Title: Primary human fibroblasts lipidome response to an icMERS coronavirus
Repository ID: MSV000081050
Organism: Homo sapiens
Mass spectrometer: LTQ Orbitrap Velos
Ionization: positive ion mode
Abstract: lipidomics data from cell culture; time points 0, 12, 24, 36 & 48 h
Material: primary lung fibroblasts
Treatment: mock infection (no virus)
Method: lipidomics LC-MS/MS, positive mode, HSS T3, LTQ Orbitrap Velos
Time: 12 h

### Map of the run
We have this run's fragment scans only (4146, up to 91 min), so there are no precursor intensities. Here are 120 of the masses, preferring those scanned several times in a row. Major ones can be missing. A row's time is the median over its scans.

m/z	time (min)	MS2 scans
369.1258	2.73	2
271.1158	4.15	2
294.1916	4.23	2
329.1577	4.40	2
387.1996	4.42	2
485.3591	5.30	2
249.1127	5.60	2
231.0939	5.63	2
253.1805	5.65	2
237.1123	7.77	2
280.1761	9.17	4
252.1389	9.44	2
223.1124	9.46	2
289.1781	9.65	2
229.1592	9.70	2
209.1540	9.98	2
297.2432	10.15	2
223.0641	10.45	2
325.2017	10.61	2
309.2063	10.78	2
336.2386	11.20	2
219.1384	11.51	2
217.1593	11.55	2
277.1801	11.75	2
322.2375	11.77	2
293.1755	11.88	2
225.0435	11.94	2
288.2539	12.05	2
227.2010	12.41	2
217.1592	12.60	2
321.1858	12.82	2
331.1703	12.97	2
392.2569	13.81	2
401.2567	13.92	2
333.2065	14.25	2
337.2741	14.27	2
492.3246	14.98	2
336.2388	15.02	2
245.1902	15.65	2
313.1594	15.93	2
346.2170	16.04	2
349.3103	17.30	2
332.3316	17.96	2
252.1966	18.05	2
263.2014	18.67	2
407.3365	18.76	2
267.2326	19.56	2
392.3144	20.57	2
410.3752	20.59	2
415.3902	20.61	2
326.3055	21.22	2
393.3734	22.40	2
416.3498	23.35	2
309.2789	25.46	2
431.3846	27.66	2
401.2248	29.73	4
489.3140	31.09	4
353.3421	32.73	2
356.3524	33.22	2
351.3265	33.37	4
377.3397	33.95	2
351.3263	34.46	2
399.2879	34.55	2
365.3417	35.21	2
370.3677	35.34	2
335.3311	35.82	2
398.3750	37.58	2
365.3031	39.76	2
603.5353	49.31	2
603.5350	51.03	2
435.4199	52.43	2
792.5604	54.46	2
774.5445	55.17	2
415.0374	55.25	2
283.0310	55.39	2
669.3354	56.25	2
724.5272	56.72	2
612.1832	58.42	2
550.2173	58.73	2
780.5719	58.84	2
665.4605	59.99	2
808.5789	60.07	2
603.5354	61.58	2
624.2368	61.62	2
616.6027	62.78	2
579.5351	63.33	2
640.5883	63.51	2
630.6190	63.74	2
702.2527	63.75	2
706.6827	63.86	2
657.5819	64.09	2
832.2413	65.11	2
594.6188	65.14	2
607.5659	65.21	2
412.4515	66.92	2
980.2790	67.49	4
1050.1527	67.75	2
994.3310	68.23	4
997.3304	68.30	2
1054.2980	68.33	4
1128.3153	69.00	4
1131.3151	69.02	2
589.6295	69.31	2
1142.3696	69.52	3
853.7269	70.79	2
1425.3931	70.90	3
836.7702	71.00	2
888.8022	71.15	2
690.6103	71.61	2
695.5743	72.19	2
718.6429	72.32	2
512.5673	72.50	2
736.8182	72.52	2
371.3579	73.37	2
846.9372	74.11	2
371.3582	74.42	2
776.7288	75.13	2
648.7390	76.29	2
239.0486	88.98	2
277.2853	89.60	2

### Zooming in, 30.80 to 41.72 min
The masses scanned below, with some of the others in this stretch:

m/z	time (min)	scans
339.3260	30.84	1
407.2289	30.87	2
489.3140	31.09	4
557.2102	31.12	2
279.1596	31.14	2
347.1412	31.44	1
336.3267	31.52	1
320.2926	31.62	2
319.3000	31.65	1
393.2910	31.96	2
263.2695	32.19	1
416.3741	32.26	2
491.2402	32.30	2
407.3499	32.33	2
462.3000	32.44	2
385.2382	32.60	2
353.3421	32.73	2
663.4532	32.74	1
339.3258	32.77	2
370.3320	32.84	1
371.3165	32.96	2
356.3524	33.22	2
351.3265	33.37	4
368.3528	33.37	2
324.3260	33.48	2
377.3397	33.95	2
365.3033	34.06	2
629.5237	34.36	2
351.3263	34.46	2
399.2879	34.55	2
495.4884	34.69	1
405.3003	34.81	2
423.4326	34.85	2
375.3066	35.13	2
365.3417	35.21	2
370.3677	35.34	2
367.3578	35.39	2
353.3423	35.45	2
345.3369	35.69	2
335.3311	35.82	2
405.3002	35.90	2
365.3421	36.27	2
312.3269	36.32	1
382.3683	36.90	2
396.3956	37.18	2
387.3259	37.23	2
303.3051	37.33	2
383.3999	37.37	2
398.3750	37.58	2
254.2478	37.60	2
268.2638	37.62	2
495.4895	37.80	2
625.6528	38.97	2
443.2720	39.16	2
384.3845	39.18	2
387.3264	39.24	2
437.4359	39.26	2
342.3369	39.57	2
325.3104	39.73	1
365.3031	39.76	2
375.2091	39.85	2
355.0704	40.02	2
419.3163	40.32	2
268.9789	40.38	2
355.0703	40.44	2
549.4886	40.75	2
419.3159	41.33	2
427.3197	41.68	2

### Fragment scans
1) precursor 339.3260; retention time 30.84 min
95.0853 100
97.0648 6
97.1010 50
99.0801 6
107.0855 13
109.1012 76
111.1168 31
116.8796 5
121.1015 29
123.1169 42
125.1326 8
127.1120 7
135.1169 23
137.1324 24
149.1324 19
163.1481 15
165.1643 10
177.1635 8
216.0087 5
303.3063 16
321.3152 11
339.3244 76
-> Ion formula C22H43O2+; adduct and structure open. (p = 0.98).
Fragment ions: 339.3244: C22H43O2+ (precursor); 321.3152: C22H41O+ (loss of H2O); 303.3063: C22H39+ (loss of 2 H2O); 177.1635: C13H21+; 165.1643: C12H21+; 163.1481: C12H19+; 149.1324: C11H17+; 137.1324: C10H17+; 135.1169: C10H15+; 127.1120: C8H15O+; 125.1326: C9H17+; 123.1169: C9H15+; 121.1015: C9H13+; 111.1168: C8H15+; 109.1012: C8H13+; 107.0855: C8H11+; 99.0801: C6H11O+; 97.1010: C7H13+; 97.0648: C6H9O+; 95.0853: C7H11+

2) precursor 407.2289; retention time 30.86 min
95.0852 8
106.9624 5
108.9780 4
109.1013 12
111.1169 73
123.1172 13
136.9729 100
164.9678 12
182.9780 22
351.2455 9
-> Ion C20H39O4S2+, likely [M+H]+ of C20H38O4S2; structure open. (p = 0.94).
Fragment ions: 182.9780: C4H7O4S2+; 164.9678: C4H5O3S2+; 136.9729: C3H5O2S2+; 123.1172: C9H15+; 111.1169: C8H15+; 109.1013: C8H13+; 108.9780: C2H5OS2+; 106.9624: C2H3OS2+; 95.0852: C7H11+
Chance of each structure for C20H38O4S2 [M+H]+: CCCCC(CC)COC(=O)CSSCC(=O)OCC(CC)CCCC (26%); CC(C)CCCCCOC(=O)CSSCC(=O)OCCCCCC(C)C (12%); octyl 2-[(2-octoxy-2-oxoethyl)disulfanyl]acetate, CCCCCCCCOC(=O)CSSCC(=O)OCCCCCCCC (6%); something else (56%)

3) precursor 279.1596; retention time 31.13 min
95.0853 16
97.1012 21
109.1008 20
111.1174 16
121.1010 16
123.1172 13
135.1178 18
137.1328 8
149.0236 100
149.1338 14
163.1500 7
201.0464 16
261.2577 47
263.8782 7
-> Ion C16H23O4+, likely [M+H]+ of C16H22O4; structure open. (p = 0.95).
Fragment ions: 149.0236: C8H5O3+; 137.1328: C10H17+; 135.1178: C10H15+; 123.1172: C9H15+; 121.1010: C9H13+; 111.1174: C8H15+; 109.1008: C8H13+; 97.1012: C7H13+; 95.0853: C7H11+
Chance of each structure for C16H22O4 [M+H]+: Dibutyl phthalate, CCCCOC(=O)c1ccccc1C(=O)OCCCC (15%); Diisobutyl phthalate, CC(C)COC(=O)c1ccccc1C(=O)OCC(C)C (9%); MEHP, CCCCC(CC)COC(=O)c1ccccc1C(=O)O (5%); something else (71%)

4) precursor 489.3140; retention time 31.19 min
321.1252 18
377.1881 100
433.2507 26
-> Ion C29H46O4P+, likely [M+H]+ of C29H45O4P; structure open. (p = 0.92).
Fragment ions: 433.2507: C25H38O4P+ (loss of C4H8); 377.1881: C21H30O4P+; 321.1252: C17H22O4P+
Chance of each structure for C29H45O4P [M+H]+: bis(2,4-ditert-butylphenyl) methyl phosphate, COP(=O)(Oc1ccc(C(C)(C)C)cc1C(C)(C)C)Oc1ccc(C(C)(C)C)cc1C(C)(C)C (31%); something else (69%)

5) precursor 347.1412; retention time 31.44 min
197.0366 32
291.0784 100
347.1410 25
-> Precursor loses C4H8 to 291.0784. Ranked ion formulas (unconfirmed): C19H24O4P+, score 0.71; C20H24ClO3+, score 0.25. The first would be C19H23O4P as [M+H]+. Under C19H24O4P+: peaks explained: 291.0784 C15H16O4P+, 197.0366 C9H10O3P+.

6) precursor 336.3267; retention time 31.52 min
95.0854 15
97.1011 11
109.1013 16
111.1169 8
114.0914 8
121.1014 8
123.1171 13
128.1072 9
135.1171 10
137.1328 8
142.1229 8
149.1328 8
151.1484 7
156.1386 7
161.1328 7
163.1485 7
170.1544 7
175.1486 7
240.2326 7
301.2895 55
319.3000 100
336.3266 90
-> Ion formula C22H42NO+; adduct and structure open. (p = 0.99).
Fragment ions: 336.3266: C22H42NO+ (precursor); 319.3000: C22H39O+ (loss of NH3); 301.2895: C22H37+ (loss of H2O + NH3); 240.2326: C15H30NO+ (loss of C7H12); 175.1486: C13H19+; 170.1544: C10H20NO+; 163.1485: C12H19+; 161.1328: C12H17+; 156.1386: C9H18NO+; 151.1484: C11H19+; 149.1328: C11H17+; 142.1229: C8H16NO+; 137.1328: C10H17+; 135.1171: C10H15+; 128.1072: C7H14NO+; 123.1171: C9H15+; 121.1014: C9H13+; 114.0914: C6H12NO+; 111.1169: C8H15+; 109.1013: C8H13+; 97.1011: C7H13+; 95.0854: C7H11+

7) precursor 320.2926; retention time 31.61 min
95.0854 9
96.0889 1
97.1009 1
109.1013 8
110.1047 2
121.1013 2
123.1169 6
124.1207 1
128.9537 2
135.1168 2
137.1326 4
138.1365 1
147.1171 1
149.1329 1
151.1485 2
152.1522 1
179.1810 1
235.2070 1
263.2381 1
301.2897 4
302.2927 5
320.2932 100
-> Ion formula C19H39NNaO+; adduct and structure open. Another ion of the same compound would help confirm this. (p = 0.91).
Fragment ions: 320.2932: C19H39NNaO+ (precursor); 151.1485: C11H19+; 149.1329: C11H17+; 137.1326: C10H17+; 135.1168: C10H15+; 123.1169: C9H15+; 121.1013: C9H13+; 109.1013: C8H13+; 97.1009: C7H13+; 95.0854: C7H11+

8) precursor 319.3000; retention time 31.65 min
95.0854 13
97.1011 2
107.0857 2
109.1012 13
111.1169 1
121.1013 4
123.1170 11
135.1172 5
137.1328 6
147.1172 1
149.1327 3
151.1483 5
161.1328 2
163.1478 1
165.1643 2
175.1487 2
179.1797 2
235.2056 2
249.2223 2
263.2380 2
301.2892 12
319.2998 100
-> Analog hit: FA 18:2 | [M+H-H2O]+ | delta +56.0626 | +C4H8. That gives C22H39O+. Most simply C4H8 more (longer chain), position undetermined. The link is tentative.
Fragment ions: 319.2998: C22H39O+ (precursor); 301.2892: C22H37+ (loss of H2O); 263.2380: C18H31O+ (loss of C4H8); 235.2056: C16H27O+ (loss of C6H12); 179.1797: C13H23+; 175.1487: C13H19+; 165.1643: C12H21+; 163.1478: C12H19+; 161.1328: C12H17+; 151.1483: C11H19+; 149.1327: C11H17+; 147.1172: C11H15+; 137.1328: C10H17+; 135.1172: C10H15+; 123.1170: C9H15+; 121.1013: C9H13+; 111.1169: C8H15+; 109.1012: C8H13+; 107.0857: C8H11+; 97.1011: C7H13+; 95.0854: C7H11+

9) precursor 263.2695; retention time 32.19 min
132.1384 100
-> Ion formula C14H35N2O2+; adduct and structure open. (p = 0.96).
Fragment ions: 132.1384: C7H18NO+

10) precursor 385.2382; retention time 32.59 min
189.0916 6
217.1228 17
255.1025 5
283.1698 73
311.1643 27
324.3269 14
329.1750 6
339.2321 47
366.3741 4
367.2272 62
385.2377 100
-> Ion formula C24H33O4+; adduct and structure open. (p = 1.00).
Fragment ions: 385.2377: C24H33O4+ (precursor); 367.2272: C24H31O3+ (loss of H2O); 339.2321: C23H31O2+ (loss of CH2O2); 329.1750: C20H25O4+ (loss of C4H8); 311.1643: C20H23O3+ (loss of C4H10O); 283.1698: C19H23O2+; 255.1025: C16H15O3+; 217.1228: C14H17O2+; 189.0916: C12H13O2+

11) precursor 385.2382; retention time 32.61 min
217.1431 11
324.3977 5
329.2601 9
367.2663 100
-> Ion formula C24H33O4+; adduct and structure open. This scan alone may not settle the call. Much of the strong signal is not assigned to this ion.

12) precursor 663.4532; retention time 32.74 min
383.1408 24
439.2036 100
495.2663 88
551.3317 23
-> Likely Tris(2,4-di-tert-butylphenyl)phosphate, CC(C)(C)c1ccc(OP(=O)(Oc2ccc(C(C)(C)C)cc2C(C)(C)C)Oc2ccc(C(C)(C)C)cc2C(C)(C)C)c(C(C)(C)C)c1 or a close isomer (C42H63O4P, [M+H]+). (p = 0.83). Likely class: Organic phosphoric acids and derivatives.
Fragment ions: 551.3317: C34H48O4P+; 495.2663: C30H40O4P+; 439.2036: C26H32O4P+; 383.1408: C22H24O4P+
Chance of each structure for C42H63O4P [M+H]+: Tris(2,4-di-tert-butylphenyl)phosphate, CC(C)(C)c1ccc(OP(=O)(Oc2ccc(C(C)(C)C)cc2C(C)(C)C)Oc2ccc(C(C)(C)C)cc2C(C)(C)C)c(C(C)(C)C)c1 (43%); tris(3,5-ditert-butylphenyl) phosphate, CC(C)(C)c1cc(OP(=O)(Oc2cc(C(C)(C)C)cc(C(C)(C)C)c2)Oc2cc(C(C)(C)C)cc(C(C)(C)C)c2)cc(C(C)(C)C)c1 (3%); something else (54%)

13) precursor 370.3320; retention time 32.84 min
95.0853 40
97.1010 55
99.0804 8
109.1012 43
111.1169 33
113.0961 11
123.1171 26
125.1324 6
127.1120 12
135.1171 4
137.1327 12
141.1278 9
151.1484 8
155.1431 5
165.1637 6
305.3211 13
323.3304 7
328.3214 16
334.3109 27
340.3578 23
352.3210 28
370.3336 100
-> Ion C22H44NO3+, likely [M+H]+ of C22H43NO3; structure open. (p = 0.95).
Fragment ions: 370.3336: C22H44NO3+ (precursor); 352.3210: C22H42NO2+ (loss of H2O); 334.3109: C22H40NO+ (loss of 2 H2O); 328.3214: C20H42NO2+ (loss of C2H2O); 165.1637: C12H21+; 155.1431: C10H19O+; 151.1484: C11H19+; 141.1278: C9H17O+; 137.1327: C10H17+; 135.1171: C10H15+; 127.1120: C8H15O+; 125.1324: C9H17+; 123.1171: C9H15+; 113.0961: C7H13O+; 111.1169: C8H15+; 109.1012: C8H13+; 99.0804: C6H11O+; 97.1010: C7H13+; 95.0853: C7H11+

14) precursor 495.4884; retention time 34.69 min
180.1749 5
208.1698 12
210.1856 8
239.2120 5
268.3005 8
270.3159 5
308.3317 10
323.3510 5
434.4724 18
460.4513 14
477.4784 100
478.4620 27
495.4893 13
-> Ion C31H63N2O2+, likely [M+H]+ of C31H62N2O2; structure open. (p = 0.91).
Fragment ions: 495.4893: C31H63N2O2+ (precursor); 478.4620: C31H60NO2+ (loss of NH3); 477.4784: C31H61N2O+ (loss of H2O); 460.4513: C31H58NO+ (loss of H2O + NH3); 434.4724: C30H60N+ (loss of CH3NO2); 308.3317: C21H42N+; 270.3159: C18H40N+; 268.3005: C18H38N+; 239.2120: C14H27N2O+; 210.1856: C13H24NO+; 208.1698: C13H22NO+; 180.1749: C12H22N+

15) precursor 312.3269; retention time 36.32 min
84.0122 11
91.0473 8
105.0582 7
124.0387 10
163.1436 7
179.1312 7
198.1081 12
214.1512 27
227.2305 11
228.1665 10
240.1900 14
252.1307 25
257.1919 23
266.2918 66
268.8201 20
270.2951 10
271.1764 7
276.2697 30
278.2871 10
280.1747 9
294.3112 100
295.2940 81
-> Tentative composition C20H42NO+. Much of the strong signal is not assigned to this ion.

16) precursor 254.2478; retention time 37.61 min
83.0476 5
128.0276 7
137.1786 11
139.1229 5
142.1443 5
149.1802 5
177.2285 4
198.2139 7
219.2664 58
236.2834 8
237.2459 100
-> Tentative composition C16H32NO+. (p = 0.61)

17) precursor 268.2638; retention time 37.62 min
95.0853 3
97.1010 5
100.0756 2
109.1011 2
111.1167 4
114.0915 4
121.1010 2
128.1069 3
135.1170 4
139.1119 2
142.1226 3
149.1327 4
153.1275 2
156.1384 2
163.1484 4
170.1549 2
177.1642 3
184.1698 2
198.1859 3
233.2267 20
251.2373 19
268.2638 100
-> Ion formula C17H34NO+; adduct and structure open. (p = 0.98).
Fragment ions: 268.2638: C17H34NO+ (precursor); 251.2373: C17H31O+ (loss of NH3); 233.2267: C17H29+ (loss of H2O + NH3); 198.1859: C12H24NO+ (loss of C5H10); 184.1698: C11H22NO+ (loss of C6H12); 170.1549: C10H20NO+ (loss of C7H14); 156.1384: C9H18NO+; 153.1275: C10H17O+; 142.1226: C8H16NO+; 139.1119: C9H15O+; 135.1170: C10H15+; 128.1069: C7H14NO+; 121.1010: C9H13+; 114.0915: C6H12NO+; 111.1167: C8H15+; 109.1011: C8H13+; 100.0756: C5H10NO+; 97.1010: C7H13+; 95.0853: C7H11+

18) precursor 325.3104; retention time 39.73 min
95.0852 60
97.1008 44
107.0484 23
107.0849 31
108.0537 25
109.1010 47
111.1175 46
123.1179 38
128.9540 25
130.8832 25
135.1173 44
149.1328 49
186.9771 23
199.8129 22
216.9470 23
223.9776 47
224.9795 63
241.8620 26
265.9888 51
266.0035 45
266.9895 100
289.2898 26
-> Tentative composition C21H41O2+.

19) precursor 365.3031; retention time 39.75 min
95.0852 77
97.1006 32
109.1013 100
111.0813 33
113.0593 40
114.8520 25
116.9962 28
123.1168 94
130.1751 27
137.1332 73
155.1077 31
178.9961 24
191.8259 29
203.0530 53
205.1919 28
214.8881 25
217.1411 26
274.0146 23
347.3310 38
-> Low-mass fragments fit 137.1332 C10H17+, 123.1168 C9H15+, 111.0813 C7H11O+, 109.1013 C8H13+, 97.1006 C7H13+, 95.0852 C7H11+.

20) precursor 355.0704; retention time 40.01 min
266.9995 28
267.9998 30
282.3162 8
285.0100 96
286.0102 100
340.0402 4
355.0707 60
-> Likely siloxane background ion. (p = 0.95)

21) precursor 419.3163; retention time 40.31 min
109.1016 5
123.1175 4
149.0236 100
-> Ion C26H43O4+, likely [M+H]+ of C26H42O4; structure open. (p = 0.74). Likely class: Benzene and substituted derivatives.
Fragment ions: 149.0236: C8H5O3+; 123.1175: C9H15+; 109.1016: C8H13+

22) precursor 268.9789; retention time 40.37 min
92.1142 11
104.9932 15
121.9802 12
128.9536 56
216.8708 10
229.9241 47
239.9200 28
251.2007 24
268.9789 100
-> Likely inorganic or metal-containing ion. (p = 0.80)

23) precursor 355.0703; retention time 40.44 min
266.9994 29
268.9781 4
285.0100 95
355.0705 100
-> Likely siloxane background ion. (p = 0.95)

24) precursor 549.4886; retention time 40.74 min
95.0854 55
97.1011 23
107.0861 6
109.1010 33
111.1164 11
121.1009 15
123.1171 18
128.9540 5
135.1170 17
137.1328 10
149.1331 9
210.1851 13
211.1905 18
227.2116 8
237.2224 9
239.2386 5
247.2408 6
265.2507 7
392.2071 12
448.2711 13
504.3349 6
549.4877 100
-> Ion C35H65O4+, likely [M+H-H2O]+ of C35H66O5; structure open. (p = 0.85).
Fragment ions: 549.4877: C35H65O4+ (precursor); 237.2224: C16H29O+; 149.1331: C11H17+; 137.1328: C10H17+; 135.1170: C10H15+; 123.1171: C9H15+; 121.1009: C9H13+; 111.1164: C8H15+; 109.1010: C8H13+; 107.0861: C8H11+; 97.1011: C7H13+; 95.0854: C7H11+

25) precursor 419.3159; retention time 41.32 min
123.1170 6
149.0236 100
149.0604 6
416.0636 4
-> Ion C26H43O4+, likely [M+H]+ of C26H42O4; structure open. (p = 0.74). Likely class: Benzene and substituted derivatives.
Fragment ions: 149.0604: C9H9O2+; 149.0236: C8H5O3+; 123.1170: C9H15+
Chance of each structure for C26H42O4 [M+H]+: Diisononyl phthalate, CC(C)CCCCCCOC(=O)c1ccccc1C(=O)OCCCCCCC(C)C (22%); Octyl decyl phthalate, CCCCCCCCCCOC(=O)c1ccccc1C(=O)OCCCCCCCC (5%); 2-O-(5-methylhexyl) 1-O-undecyl benzene-1,2-dicarboxylate, CCCCCCCCCCCOC(=O)c1ccccc1C(=O)OCCCCC(C)C (4%); 1-O-dodecyl 2-O-(4-methylpentyl) benzene-1,2-dicarboxylate, CCCCCCCCCCCCOC(=O)c1ccccc1C(=O)OCCCC(C)C (4%); Dinonyl phthalate, CCCCCCCCCOC(=O)c1ccccc1C(=O)OCCCCCCCCC (4%); something else (61%)

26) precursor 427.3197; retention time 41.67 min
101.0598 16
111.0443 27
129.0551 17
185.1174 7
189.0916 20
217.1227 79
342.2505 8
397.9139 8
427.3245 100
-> Low-mass fragments fit 129.0551 C6H9O3+, 111.0443 C6H7O2+, 101.0598 C5H9O2+. Ranked ion formulas (unconfirmed): C28H43O3+, score 0.36; C26H44NaO3+, score 0.30.

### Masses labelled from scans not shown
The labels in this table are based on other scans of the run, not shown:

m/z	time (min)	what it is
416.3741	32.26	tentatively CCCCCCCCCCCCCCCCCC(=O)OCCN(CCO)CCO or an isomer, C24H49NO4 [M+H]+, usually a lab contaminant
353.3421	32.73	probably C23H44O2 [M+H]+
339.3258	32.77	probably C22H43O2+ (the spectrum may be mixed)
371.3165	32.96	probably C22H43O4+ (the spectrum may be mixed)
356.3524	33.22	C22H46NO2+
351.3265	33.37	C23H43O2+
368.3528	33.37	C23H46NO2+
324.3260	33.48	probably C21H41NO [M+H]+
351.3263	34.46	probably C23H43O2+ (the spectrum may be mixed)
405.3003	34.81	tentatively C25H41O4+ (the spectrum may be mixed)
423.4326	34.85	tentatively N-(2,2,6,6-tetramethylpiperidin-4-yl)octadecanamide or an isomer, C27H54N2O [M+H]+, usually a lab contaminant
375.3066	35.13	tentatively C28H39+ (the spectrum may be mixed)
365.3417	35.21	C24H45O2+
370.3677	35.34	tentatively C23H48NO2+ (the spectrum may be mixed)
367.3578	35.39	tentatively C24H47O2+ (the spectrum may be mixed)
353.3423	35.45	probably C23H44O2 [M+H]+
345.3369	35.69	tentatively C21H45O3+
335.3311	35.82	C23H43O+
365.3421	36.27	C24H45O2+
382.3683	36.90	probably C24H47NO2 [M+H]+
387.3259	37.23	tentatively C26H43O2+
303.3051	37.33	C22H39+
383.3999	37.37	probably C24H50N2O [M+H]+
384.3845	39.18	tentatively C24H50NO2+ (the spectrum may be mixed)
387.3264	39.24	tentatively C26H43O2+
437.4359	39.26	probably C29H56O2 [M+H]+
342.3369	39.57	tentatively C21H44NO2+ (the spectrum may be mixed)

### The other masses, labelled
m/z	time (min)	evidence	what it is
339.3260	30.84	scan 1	C22H43O2+
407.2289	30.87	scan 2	probably C20H38O4S2 [M+H]+
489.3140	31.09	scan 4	probably C29H45O4P [M+H]+
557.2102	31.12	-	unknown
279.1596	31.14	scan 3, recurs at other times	probably C16H22O4 [M+H]+ (perhaps background, or a peak's tail)
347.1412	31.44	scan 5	unknown
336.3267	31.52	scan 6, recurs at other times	C22H42NO+ (perhaps background, or a peak's tail)
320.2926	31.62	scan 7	probably C19H39NNaO+
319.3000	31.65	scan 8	C22H39O+
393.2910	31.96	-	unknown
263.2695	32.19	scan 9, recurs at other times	C14H35N2O2+ (perhaps background, or a peak's tail)
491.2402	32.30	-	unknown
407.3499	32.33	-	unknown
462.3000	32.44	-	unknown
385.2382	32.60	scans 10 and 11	C24H33O4+
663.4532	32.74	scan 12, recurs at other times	likely Tris(2,4-di-tert-butylphenyl)phosphate or an isomer, C42H63O4P [M+H]+, usually a lab contaminant (perhaps background, or a peak's tail)
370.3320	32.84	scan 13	probably C22H43NO3 [M+H]+
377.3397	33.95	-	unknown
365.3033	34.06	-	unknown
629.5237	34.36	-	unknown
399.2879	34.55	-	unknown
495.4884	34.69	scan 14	probably C31H62N2O2 [M+H]+
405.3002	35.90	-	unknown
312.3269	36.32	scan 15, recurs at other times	tentatively C20H42NO+ (the spectrum may be mixed) (perhaps background, or a peak's tail)
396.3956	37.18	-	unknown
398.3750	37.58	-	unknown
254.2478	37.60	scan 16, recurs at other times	tentatively C16H32NO+ (perhaps background, or a peak's tail)
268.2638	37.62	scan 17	C17H34NO+
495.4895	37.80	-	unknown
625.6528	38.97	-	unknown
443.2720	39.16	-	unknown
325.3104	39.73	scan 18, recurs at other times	tentatively C21H41O2+ (perhaps background, or a peak's tail)
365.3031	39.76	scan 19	unknown
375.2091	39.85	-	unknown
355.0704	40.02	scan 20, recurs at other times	probably a siloxane background ion (perhaps background, or a peak's tail)
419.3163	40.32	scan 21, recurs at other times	probably C26H42O4 [M+H]+ (perhaps background, or a peak's tail)
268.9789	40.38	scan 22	probably an inorganic or metal-containing ion
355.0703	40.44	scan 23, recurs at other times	probably a siloxane background ion (perhaps background, or a peak's tail)
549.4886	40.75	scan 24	probably C35H66O5 [M+H-H2O]+
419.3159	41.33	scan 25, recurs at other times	probably C26H42O4 [M+H]+ (perhaps background, or a peak's tail)
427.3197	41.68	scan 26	unknown